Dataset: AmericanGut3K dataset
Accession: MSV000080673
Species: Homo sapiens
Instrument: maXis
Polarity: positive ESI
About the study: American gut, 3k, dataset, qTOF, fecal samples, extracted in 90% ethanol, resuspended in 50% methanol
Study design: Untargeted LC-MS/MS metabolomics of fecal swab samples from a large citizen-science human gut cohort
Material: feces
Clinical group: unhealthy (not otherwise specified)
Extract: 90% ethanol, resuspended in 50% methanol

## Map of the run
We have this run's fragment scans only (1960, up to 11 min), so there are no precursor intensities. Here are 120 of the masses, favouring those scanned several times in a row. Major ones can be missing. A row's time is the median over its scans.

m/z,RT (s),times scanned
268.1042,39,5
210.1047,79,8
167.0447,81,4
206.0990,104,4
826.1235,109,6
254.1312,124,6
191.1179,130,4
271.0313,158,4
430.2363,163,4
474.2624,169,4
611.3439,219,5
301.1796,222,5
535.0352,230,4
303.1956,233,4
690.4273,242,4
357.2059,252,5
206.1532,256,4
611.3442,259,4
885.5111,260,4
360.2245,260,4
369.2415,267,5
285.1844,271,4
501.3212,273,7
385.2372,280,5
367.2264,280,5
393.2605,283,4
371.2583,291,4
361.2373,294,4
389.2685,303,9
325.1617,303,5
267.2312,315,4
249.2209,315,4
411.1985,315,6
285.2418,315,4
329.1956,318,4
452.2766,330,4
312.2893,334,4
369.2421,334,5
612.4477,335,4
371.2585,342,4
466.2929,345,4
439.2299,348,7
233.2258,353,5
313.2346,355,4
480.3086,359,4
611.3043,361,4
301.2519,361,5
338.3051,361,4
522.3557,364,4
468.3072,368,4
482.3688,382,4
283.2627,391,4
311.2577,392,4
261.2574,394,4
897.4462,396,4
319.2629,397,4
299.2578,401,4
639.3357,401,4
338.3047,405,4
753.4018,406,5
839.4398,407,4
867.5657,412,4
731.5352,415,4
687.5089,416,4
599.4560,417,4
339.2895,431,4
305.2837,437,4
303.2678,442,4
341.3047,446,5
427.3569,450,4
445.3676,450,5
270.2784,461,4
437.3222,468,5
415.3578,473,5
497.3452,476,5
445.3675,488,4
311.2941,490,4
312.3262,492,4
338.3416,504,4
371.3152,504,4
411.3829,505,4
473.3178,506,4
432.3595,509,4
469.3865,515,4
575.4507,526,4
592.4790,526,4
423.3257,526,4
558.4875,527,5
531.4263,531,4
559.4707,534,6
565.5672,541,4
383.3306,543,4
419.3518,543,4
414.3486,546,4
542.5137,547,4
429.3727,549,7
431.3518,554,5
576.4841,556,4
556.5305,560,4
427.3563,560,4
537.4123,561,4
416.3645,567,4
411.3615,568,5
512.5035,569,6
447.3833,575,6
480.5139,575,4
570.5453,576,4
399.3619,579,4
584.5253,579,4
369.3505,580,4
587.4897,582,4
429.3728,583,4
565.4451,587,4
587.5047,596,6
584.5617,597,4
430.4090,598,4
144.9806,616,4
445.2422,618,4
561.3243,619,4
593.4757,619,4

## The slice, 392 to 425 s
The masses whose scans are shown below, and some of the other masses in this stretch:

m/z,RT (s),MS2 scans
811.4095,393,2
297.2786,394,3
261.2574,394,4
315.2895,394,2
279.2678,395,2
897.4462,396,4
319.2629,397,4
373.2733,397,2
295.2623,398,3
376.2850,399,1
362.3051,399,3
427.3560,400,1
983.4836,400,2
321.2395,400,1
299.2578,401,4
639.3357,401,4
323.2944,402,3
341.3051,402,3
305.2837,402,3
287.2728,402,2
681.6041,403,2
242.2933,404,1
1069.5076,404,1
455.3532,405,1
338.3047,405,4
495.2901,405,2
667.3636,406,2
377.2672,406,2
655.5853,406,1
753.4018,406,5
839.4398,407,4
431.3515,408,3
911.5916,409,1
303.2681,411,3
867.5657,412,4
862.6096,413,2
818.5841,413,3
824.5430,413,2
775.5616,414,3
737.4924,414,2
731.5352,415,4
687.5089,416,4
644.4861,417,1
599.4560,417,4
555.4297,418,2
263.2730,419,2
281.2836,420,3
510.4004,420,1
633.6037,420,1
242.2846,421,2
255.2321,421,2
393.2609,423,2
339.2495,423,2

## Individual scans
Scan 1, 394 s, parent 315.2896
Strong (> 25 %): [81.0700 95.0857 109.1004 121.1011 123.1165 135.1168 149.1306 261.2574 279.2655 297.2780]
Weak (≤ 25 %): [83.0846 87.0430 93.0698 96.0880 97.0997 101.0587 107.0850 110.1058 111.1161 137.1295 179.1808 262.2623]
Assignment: C19H39O3+; most likely C19H38O3 as [M+H]+. No structure assigned.
Assigned peaks: 81.0700 C6H9+; 83.0846 C6H11+; 87.0430 C4H7O2+; 93.0698 C7H9+; 95.0857 C7H11+; 101.0587 C5H9O2+; 107.0850 C8H11+; 109.1004 C8H13+; 111.1161 C8H15+; 121.1011 C9H13+; 123.1165 C9H15+; 135.1168 C10H15+; 261.2574 C19H33+ (loss of 3 H2O); 279.2655 C19H35O+ (loss of 2 H2O); 297.2780 C19H37O2+ (loss of H2O)

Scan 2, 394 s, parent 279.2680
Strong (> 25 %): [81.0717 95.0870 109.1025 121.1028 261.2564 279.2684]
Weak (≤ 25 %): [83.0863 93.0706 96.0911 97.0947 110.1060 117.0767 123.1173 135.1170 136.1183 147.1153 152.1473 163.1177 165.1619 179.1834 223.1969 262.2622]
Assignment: Elutes with scan 1, and the two masses fit one molecule, C19H38O3, as [M+H]+ there and [M+H-2H2O]+ here. That would make the ion C19H35O+.

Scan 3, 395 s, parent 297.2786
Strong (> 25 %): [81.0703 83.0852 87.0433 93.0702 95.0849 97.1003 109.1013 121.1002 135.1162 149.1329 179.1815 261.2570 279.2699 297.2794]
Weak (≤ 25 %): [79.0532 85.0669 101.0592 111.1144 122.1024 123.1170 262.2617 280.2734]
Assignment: Elutes with scan 1, and together they fit one molecule, C19H38O3, as [M+H]+ there and [M+H-H2O]+ here. The ion is then C19H37O2+.
Assigned peaks: 79.0532 C6H7+; 81.0703 C6H9+; 83.0852 C6H11+; 87.0433 C4H7O2+; 93.0702 C7H9+; 95.0849 C7H11+; 97.1003 C7H13+; 101.0592 C5H9O2+ (loss of C14H28); 109.1013 C8H13+ (loss of C11H24O2); 121.1002 C9H13+; 123.1170 C9H15+ (loss of C10H22O2); 135.1162 C10H15+; 149.1329 C11H17+; 261.2570 C19H33+ (loss of 2 H2O); 297.2794 C19H37O2+ (precursor)

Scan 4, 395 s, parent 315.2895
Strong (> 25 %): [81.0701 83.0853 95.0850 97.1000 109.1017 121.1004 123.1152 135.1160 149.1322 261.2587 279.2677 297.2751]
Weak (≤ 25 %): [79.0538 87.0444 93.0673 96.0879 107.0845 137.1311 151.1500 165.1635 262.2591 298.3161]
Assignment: C19H39O3+; most likely C19H38O3 as [M+H]+. No structure assigned.
Assigned peaks: 79.0538 C6H7+; 81.0701 C6H9+; 83.0853 C6H11+; 87.0444 C4H7O2+; 95.0850 C7H11+; 97.1000 C7H13+; 107.0845 C8H11+; 109.1017 C8H13+; 121.1004 C9H13+; 135.1160 C10H15+; 137.1311 C10H17+; 149.1322 C11H17+; 165.1635 C12H21+; 279.2677 C19H35O+ (loss of 2 H2O)

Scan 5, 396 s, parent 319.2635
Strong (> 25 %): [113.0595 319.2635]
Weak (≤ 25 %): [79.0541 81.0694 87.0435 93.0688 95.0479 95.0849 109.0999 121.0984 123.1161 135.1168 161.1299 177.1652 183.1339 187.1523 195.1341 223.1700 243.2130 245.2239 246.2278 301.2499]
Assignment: Composition C21H35O2+; not identified further.
Assigned peaks: 79.0541 C6H7+; 81.0694 C6H9+; 87.0435 C4H7O2+; 93.0688 C7H9+; 95.0479 C6H7O+; 95.0849 C7H11+; 109.0999 C8H13+; 113.0595 C6H9O2+; 123.1161 C9H15+ (loss of C12H20O2); 135.1168 C10H15+ (loss of C11H20O2); 245.2239 C18H29+ (loss of C3H6O2); 301.2499 C21H33O+ (loss of H2O); 319.2635 C21H35O2+ (precursor)

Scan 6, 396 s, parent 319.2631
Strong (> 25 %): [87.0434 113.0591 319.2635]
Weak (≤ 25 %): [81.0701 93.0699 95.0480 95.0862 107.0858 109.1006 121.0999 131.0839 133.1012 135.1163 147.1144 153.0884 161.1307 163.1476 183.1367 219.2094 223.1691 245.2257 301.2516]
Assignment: Composition C21H35O2+; not identified further.
Assigned peaks: 81.0701 C6H9+; 87.0434 C4H7O2+; 93.0699 C7H9+; 95.0480 C6H7O+; 95.0862 C7H11+; 107.0858 C8H11+; 109.1006 C8H13+; 113.0591 C6H9O2+; 121.0999 C9H13+ (loss of C12H22O2); 133.1012 C10H13+ (loss of C11H22O2); 135.1163 C10H15+ (loss of C11H20O2); 163.1476 C12H19+ (loss of C9H16O2); 183.1367 C11H19O2+ (loss of C10H16); 219.2094 C16H27+ (loss of C5H8O2); 223.1691 C14H23O2+ (loss of C7H12); 245.2257 C18H29+ (loss of C3H6O2); 301.2516 C21H33O+ (loss of H2O); 319.2635 C21H35O2+ (precursor)

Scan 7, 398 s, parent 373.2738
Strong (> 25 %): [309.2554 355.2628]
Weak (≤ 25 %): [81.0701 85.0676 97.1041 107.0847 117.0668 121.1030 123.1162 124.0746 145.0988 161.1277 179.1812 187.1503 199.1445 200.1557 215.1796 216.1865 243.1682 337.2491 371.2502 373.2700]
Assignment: Composition C24H37O3+; not identified further. Class: Steroids and steroid derivatives.
Assigned peaks: 81.0701 C6H9+; 107.0847 C8H11+; 123.1162 C9H15+; 215.1796 C16H23+ (loss of C8H14O3); 309.2554 C23H33+ (loss of CH2O2 + H2O); 337.2491 C24H33O+ (loss of 2 H2O); 355.2628 C24H35O2+ (loss of H2O); 373.2700 C24H37O3+ (precursor)

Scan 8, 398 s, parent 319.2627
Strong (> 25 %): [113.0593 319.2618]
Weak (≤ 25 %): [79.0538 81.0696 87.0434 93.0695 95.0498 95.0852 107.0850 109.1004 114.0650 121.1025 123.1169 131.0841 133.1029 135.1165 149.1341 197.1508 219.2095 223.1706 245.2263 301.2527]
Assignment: Composition C21H35O2+; not identified further.
Assigned peaks: 79.0538 C6H7+; 81.0696 C6H9+; 87.0434 C4H7O2+; 93.0695 C7H9+; 95.0498 C6H7O+; 95.0852 C7H11+; 107.0850 C8H11+; 109.1004 C8H13+; 113.0593 C6H9O2+; 123.1169 C9H15+ (loss of C12H20O2); 131.0841 C10H11+ (loss of C11H24O2); 135.1165 C10H15+ (loss of C11H20O2); 219.2095 C16H27+ (loss of C5H8O2); 245.2263 C18H29+ (loss of C3H6O2); 301.2527 C21H33O+ (loss of H2O); 319.2618 C21H35O2+ (precursor)

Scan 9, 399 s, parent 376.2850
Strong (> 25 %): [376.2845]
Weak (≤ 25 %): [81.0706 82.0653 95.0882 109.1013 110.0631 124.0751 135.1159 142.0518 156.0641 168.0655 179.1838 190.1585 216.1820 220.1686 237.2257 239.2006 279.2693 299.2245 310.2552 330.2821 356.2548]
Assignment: Composition C23H38NO3+; not identified further.
Assigned peaks: 81.0706 C6H9+; 82.0653 C5H8N+; 109.1013 C8H13+; 124.0751 C7H10NO+; 135.1159 C10H15+; 156.0641 C7H10NO3+; 168.0655 C8H10NO3+; 190.1585 C13H20N+ (loss of C10H18O3); 220.1686 C14H22NO+ (loss of C9H16O2); 239.2006 C15H27O2+ (loss of C8H11NO); 299.2245 C20H29NO+•; 376.2845 C23H38NO3+ (precursor)

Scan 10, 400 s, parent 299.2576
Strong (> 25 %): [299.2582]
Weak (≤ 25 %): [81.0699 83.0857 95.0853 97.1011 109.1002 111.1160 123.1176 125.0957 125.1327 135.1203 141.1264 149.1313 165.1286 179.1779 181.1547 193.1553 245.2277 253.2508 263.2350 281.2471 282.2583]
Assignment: C18H35O3+; most likely C18H34O3 as [M+H]+. No structure assigned.
Ranked candidates for C18H34O3 [M+H]+: 0.26 10-Oxooctadecanoic acid, CCCCCCCCC(=O)CCCCCCCCC(=O)O; 0.05 FA 18:1+1O, CCCCCCCCC1OC1CCCCCCCC(=O)O; 0.69 not listed
Assigned peaks: 81.0699 C6H9+; 83.0857 C6H11+; 95.0853 C7H11+; 97.1011 C7H13+; 109.1002 C8H13+ (loss of C10H22O3); 111.1160 C8H15+ (loss of C10H20O3); 125.0957 C8H13O+ (loss of C10H22O2); 125.1327 C9H17+ (loss of C9H18O3); 141.1264 C9H17O+ (loss of C9H18O2); 149.1313 C11H17+; 179.1779 C13H23+ (loss of C5H12O3); 253.2508 C17H33O+ (loss of CH2O2); 263.2350 C18H31O+ (loss of 2 H2O); 281.2471 C18H33O2+ (loss of H2O); 299.2582 C18H35O3+ (precursor)

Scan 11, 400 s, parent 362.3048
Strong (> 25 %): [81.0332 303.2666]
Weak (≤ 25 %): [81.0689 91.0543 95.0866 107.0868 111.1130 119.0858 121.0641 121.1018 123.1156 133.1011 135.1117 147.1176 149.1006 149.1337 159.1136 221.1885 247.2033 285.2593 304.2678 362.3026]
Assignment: Composition C23H40NO2+; not identified further.
Assigned peaks: 81.0332 C5H5O+; 81.0689 C6H9+; 91.0543 C7H7+; 119.0858 C9H11+; 121.0641 C8H9O+; 123.1156 C9H15+; 133.1011 C10H13+; 221.1885 C15H25O+ (loss of C8H15NO); 247.2033 C17H27O+ (loss of C6H13NO); 303.2666 C21H35O+ (loss of C2H5NO); 362.3026 C23H40NO2+ (precursor)

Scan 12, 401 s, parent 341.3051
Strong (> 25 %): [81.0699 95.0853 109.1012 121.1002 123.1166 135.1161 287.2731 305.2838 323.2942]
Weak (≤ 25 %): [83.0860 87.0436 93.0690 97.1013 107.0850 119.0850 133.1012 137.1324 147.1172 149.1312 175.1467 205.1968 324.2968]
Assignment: Composition C21H41O3+; not identified further.
Assigned peaks: 81.0699 C6H9+; 83.0860 C6H11+; 87.0436 C4H7O2+; 93.0690 C7H9+; 95.0853 C7H11+; 97.1013 C7H13+; 107.0850 C8H11+; 109.1012 C8H13+; 119.0850 C9H11+; 121.1002 C9H13+; 123.1166 C9H15+; 133.1012 C10H13+; 135.1161 C10H15+; 137.1324 C10H17+; 147.1172 C11H15+; 149.1312 C11H17+; 175.1467 C13H19+; 287.2731 C21H35+ (loss of 3 H2O); 305.2838 C21H37O+ (loss of 2 H2O); 323.2942 C21H39O2+ (loss of H2O)

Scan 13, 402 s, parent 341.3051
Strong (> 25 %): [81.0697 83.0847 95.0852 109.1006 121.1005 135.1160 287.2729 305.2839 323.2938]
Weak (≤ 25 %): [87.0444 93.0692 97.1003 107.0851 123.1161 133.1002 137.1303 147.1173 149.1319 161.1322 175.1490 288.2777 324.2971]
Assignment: Composition C21H41O3+; not identified further.
Assigned peaks: 81.0697 C6H9+; 83.0847 C6H11+; 87.0444 C4H7O2+; 93.0692 C7H9+; 95.0852 C7H11+; 97.1003 C7H13+; 107.0851 C8H11+; 109.1006 C8H13+; 121.1005 C9H13+; 123.1161 C9H15+; 133.1002 C10H13+; 135.1160 C10H15+; 149.1319 C11H17+; 161.1322 C12H17+; 287.2729 C21H35+ (loss of 3 H2O); 305.2839 C21H37O+ (loss of 2 H2O); 323.2938 C21H39O2+ (loss of H2O)

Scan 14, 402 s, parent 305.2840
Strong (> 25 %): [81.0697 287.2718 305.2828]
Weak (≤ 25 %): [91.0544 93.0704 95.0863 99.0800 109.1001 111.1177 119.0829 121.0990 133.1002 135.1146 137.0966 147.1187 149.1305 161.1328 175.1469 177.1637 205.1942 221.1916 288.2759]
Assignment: Composition C21H37O+; not identified further.
Assigned peaks: 81.0697 C6H9+; 91.0544 C7H7+; 93.0704 C7H9+; 99.0800 C6H11O+; 109.1001 C8H13+ (loss of C13H24O); 133.1002 C10H13+ (loss of C11H24O); 137.0966 C9H13O+ (loss of C12H24); 161.1328 C12H17+ (loss of C9H20O); 175.1469 C13H19+ (loss of C8H18O); 177.1637 C13H21+ (loss of C8H16O); 205.1942 C15H25+ (loss of C6H12O); 287.2718 C21H35+ (loss of H2O); 305.2828 C21H37O+ (precursor)

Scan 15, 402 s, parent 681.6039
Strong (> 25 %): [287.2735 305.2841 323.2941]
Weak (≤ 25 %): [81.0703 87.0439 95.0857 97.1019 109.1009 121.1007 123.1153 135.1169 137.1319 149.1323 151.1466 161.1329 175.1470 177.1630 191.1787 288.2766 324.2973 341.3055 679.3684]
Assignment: Composition C42H81O6+; not identified further.
Assigned peaks: 81.0703 C6H9+; 87.0439 C4H7O2+; 95.0857 C7H11+; 109.1009 C8H13+; 121.1007 C9H13+; 135.1169 C10H15+; 137.1319 C10H17+; 149.1323 C11H17+; 151.1466 C11H19+; 161.1329 C12H17+; 175.1470 C13H19+; 177.1630 C13H21+; 191.1787 C14H23+; 287.2735 C21H35+; 305.2841 C21H37O+; 323.2941 C21H39O2+; 341.3055 C21H41O3+

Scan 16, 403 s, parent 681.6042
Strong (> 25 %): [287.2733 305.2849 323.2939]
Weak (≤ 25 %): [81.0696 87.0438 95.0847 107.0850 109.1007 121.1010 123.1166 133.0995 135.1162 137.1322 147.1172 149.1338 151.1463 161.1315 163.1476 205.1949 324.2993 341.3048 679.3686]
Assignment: Composition C42H81O6+; not identified further.
Assigned peaks: 81.0696 C6H9+; 87.0438 C4H7O2+; 95.0847 C7H11+; 107.0850 C8H11+; 109.1007 C8H13+; 121.1010 C9H13+; 123.1166 C9H15+; 135.1162 C10H15+; 137.1322 C10H17+; 147.1172 C11H15+; 161.1315 C12H17+; 163.1476 C12H19+; 205.1949 C15H25+; 287.2733 C21H35+; 323.2939 C21H39O2+; 341.3048 C21H41O3+

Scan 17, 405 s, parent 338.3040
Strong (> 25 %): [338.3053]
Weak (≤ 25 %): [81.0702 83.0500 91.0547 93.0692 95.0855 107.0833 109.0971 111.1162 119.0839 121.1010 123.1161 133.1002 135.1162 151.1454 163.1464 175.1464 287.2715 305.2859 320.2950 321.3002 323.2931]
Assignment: C21H40NO2+; most likely C21H39NO2 as [M+H]+. No structure assigned.
Assigned peaks: 81.0702 C6H9+; 91.0547 C7H7+; 93.0692 C7H9+; 95.0855 C7H11+; 111.1162 C8H15+; 121.1010 C9H13+; 123.1161 C9H15+; 133.1002 C10H13+; 135.1162 C10H15+; 163.1464 C12H19+ (loss of C9H21NO2); 175.1464 C13H19+; 320.2950 C21H38NO+ (loss of H2O); 338.3053 C21H40NO2+ (precursor)

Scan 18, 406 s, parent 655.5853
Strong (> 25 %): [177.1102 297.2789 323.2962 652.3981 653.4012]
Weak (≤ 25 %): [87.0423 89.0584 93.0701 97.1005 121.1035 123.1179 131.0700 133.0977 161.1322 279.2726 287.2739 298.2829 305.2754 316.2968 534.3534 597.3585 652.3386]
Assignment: By mass alone: 161.1322 C12H17+, 131.0700 C6H11O3+, 97.1005 C7H13+, 93.0701 C7H9+, 89.0584 C4H9O2+. Possible markers: 89.0584 (polyethylene glycol unit).

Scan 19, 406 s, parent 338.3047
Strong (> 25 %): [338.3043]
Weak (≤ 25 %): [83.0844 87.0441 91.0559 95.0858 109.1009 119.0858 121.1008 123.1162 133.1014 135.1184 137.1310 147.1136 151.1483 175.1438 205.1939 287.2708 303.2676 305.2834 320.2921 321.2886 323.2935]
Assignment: Composition C21H40NO2+; not identified further.
Assigned peaks: 83.0844 C6H11+; 87.0441 C4H7O2+; 95.0858 C7H11+; 109.1009 C8H13+; 119.0858 C9H11+; 121.1008 C9H13+; 123.1162 C9H15+; 133.1014 C10H13+; 137.1310 C10H17+; 151.1483 C11H19+ (loss of C10H21NO2); 205.1939 C15H25+ (loss of C6H15NO2); 303.2676 C21H35O+ (loss of H2O + NH3); 320.2921 C21H38NO+ (loss of H2O); 338.3043 C21H40NO2+ (precursor)

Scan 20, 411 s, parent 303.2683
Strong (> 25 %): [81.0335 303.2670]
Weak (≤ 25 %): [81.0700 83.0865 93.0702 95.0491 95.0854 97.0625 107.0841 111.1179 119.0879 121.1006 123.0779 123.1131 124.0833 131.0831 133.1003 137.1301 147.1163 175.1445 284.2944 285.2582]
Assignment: Composition C21H35O+; not identified further.
Ranked candidates for C21H34O [M+H]+: 0.05 CCCCC=CCC1CC1CC#CC=CC(O)CCCCC; 0.04 CCC1CC(=O)C2(C)C(CCC3C4CCCC4(C)CCC32)C1; 0.03 CCC1CCC2C3CCC4CC(=O)CCC4(C)C3CCC12C; 0.88 not listed
Assigned peaks: 81.0335 C5H5O+; 81.0700 C6H9+; 93.0702 C7H9+; 95.0491 C6H7O+; 95.0854 C7H11+; 107.0841 C8H11+ (loss of C13H24O); 121.1006 C9H13+ (loss of C12H22O); 133.1003 C10H13+ (loss of C11H22O); 147.1163 C11H15+ (loss of C10H20O); 285.2582 C21H33+ (loss of H2O); 303.2670 C21H35O+ (precursor)

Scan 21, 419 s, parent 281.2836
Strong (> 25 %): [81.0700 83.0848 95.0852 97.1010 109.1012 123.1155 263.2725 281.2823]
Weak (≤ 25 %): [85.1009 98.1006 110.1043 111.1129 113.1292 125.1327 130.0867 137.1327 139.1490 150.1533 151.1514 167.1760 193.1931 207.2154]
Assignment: Composition C19H37O+; not identified further.
Assigned peaks: 81.0700 C6H9+; 83.0848 C6H11+ (loss of C13H26O); 85.1009 C6H13+ (loss of C13H24O); 95.0852 C7H11+ (loss of C12H26O); 97.1010 C7H13+ (loss of C12H24O); 109.1012 C8H13+ (loss of C11H24O); 123.1155 C9H15+ (loss of C10H22O); 125.1327 C9H17+ (loss of C10H20O); 137.1327 C10H17+ (loss of C9H20O); 193.1931 C14H25+ (loss of C5H12O); 263.2725 C19H35+ (loss of H2O); 281.2823 C19H37O+ (precursor)

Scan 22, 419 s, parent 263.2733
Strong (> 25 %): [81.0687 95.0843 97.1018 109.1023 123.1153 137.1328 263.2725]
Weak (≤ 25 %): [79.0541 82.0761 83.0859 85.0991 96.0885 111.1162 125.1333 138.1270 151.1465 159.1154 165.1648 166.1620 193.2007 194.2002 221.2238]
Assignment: Composition C19H35+; not identified further.
Assigned peaks: 79.0541 C6H7+ (loss of C13H28); 81.0687 C6H9+ (loss of C13H26); 83.0859 C6H11+ (loss of C13H24); 95.0843 C7H11+ (loss of C12H24); 97.1018 C7H13+ (loss of C12H22); 111.1162 C8H15+ (loss of C11H20); 123.1153 C9H15+ (loss of C10H20); 137.1328 C10H17+ (loss of C9H18); 151.1465 C11H19+ (loss of C8H16); 263.2725 C19H35+ (precursor)

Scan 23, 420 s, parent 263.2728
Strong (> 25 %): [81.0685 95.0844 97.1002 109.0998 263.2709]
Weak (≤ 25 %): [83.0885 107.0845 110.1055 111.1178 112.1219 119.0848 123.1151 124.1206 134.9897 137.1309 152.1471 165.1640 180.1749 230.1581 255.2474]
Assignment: Composition C19H35+; not identified further. This ion alone may not settle the call.
Assigned peaks: 95.0844 C7H11+ (loss of C12H24); 97.1002 C7H13+ (loss of C12H22); 107.0845 C8H11+ (loss of C11H24); 109.0998 C8H13+ (loss of C11H22); 137.1309 C10H17+ (loss of C9H18); 165.1640 C12H21+ (loss of C7H14); 263.2709 C19H35+ (precursor)

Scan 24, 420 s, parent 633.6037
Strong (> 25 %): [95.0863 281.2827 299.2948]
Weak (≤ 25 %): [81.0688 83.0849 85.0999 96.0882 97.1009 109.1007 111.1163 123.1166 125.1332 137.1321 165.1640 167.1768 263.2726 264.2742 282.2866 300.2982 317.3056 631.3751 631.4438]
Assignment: By mass alone: 137.1321 C10H17+, 123.1166 C9H15+, 111.1163 C8H15+, 109.1007 C8H13+, 97.1009 C7H13+, 85.0999 C6H13+, 83.0849 C6H11+, 81.0688 C6H9+.

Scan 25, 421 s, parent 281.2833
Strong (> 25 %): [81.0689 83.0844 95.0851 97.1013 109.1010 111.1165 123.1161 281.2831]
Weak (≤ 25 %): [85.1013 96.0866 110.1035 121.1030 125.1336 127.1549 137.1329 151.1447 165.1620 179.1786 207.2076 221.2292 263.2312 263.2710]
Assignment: Composition C19H37O+; not identified further.
Assigned peaks: 81.0689 C6H9+; 83.0844 C6H11+ (loss of C13H26O); 85.1013 C6H13+ (loss of C13H24O); 95.0851 C7H11+ (loss of C12H26O); 97.1013 C7H13+ (loss of C12H24O); 109.1010 C8H13+ (loss of C11H24O); 111.1165 C8H15+ (loss of C11H22O); 123.1161 C9H15+ (loss of C10H22O); 137.1329 C10H17+ (loss of C9H20O); 179.1786 C13H23+ (loss of C6H14O); 263.2710 C19H35+ (loss of H2O); 281.2831 C19H37O+ (precursor)

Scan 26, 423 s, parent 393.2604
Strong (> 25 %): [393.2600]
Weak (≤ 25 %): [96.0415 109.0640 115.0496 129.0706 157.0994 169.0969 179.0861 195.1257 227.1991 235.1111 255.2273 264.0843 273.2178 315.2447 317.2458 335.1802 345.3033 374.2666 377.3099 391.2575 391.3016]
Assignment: By mass alone: 115.0496 C4H7N2O2+.

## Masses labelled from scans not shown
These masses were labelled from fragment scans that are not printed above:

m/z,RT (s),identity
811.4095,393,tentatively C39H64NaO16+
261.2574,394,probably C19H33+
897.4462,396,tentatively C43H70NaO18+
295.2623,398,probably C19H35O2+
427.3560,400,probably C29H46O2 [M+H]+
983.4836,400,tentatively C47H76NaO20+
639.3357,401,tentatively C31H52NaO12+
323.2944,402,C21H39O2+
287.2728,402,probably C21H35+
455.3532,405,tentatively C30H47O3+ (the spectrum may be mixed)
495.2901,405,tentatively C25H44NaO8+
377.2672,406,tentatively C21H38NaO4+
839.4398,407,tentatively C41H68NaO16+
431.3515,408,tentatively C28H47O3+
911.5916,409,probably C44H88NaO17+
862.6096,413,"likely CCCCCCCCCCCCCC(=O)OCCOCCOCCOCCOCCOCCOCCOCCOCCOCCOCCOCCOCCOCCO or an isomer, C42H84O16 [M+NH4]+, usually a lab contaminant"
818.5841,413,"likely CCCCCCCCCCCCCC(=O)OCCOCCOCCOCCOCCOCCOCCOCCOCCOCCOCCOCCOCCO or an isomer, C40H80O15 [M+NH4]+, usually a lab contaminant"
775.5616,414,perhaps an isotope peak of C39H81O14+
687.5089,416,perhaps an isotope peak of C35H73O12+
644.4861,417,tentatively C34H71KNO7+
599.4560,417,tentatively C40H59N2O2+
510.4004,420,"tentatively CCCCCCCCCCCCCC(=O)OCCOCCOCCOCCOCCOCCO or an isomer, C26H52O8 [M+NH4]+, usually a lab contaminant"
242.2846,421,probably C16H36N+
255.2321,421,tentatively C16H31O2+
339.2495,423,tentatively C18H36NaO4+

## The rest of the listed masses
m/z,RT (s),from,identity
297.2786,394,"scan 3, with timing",probably [M+H-H2O]+ of the molecule that gives 315.2895 (C19H38O3)
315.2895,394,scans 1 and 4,probably C19H38O3 [M+H]+
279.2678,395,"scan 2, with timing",probably [M+H-2H2O]+ of the molecule that gives 315.2895 (C19H38O3)
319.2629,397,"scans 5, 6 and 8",C21H35O2+
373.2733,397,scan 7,C24H37O3+
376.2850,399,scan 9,C23H38NO3+
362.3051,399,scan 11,C23H40NO2+
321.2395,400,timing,probably [M+Na]+ of the molecule that gives 299.2578 (C18H34O3)
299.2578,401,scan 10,probably C18H34O3 [M+H]+
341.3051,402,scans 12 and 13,C21H41O3+
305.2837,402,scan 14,C21H37O+
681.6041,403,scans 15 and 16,C42H81O6+
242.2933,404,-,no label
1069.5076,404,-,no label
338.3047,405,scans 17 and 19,probably C21H39NO2 [M+H]+
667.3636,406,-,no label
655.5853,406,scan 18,no label
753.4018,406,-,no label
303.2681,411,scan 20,C21H35O+
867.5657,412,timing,"probably [M+Na]+ of the molecule that gives 862.6096 (C42H84O16), usually a lab contaminant"
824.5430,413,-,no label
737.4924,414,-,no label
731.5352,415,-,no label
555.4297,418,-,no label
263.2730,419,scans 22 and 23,C19H35+
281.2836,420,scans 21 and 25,C19H37O+
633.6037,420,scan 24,no label
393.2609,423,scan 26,no label

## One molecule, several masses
- At 394 s, 3 masses probably come from one molecule, C19H38O3: 315.2895 [M+H]+, 297.2786 [M+H-H2O]+ and 279.2678 [M+H-2H2O]+.
- At 401 s, 2 masses probably come from one molecule, C18H34O3: 299.2578 [M+H]+ and 321.2395 [M+Na]+.
- At 413 s, 2 masses probably come from one molecule, likely CCCCCCCCCCCCCC(=O)OCCOCCOCCOCCOCCOCCOCCOCCOCCOCCOCCOCCOCCOCCO or an isomer (C42H84O16), usually a lab contaminant: 862.6096 [M+NH4]+ and 867.5657 [M+Na]+.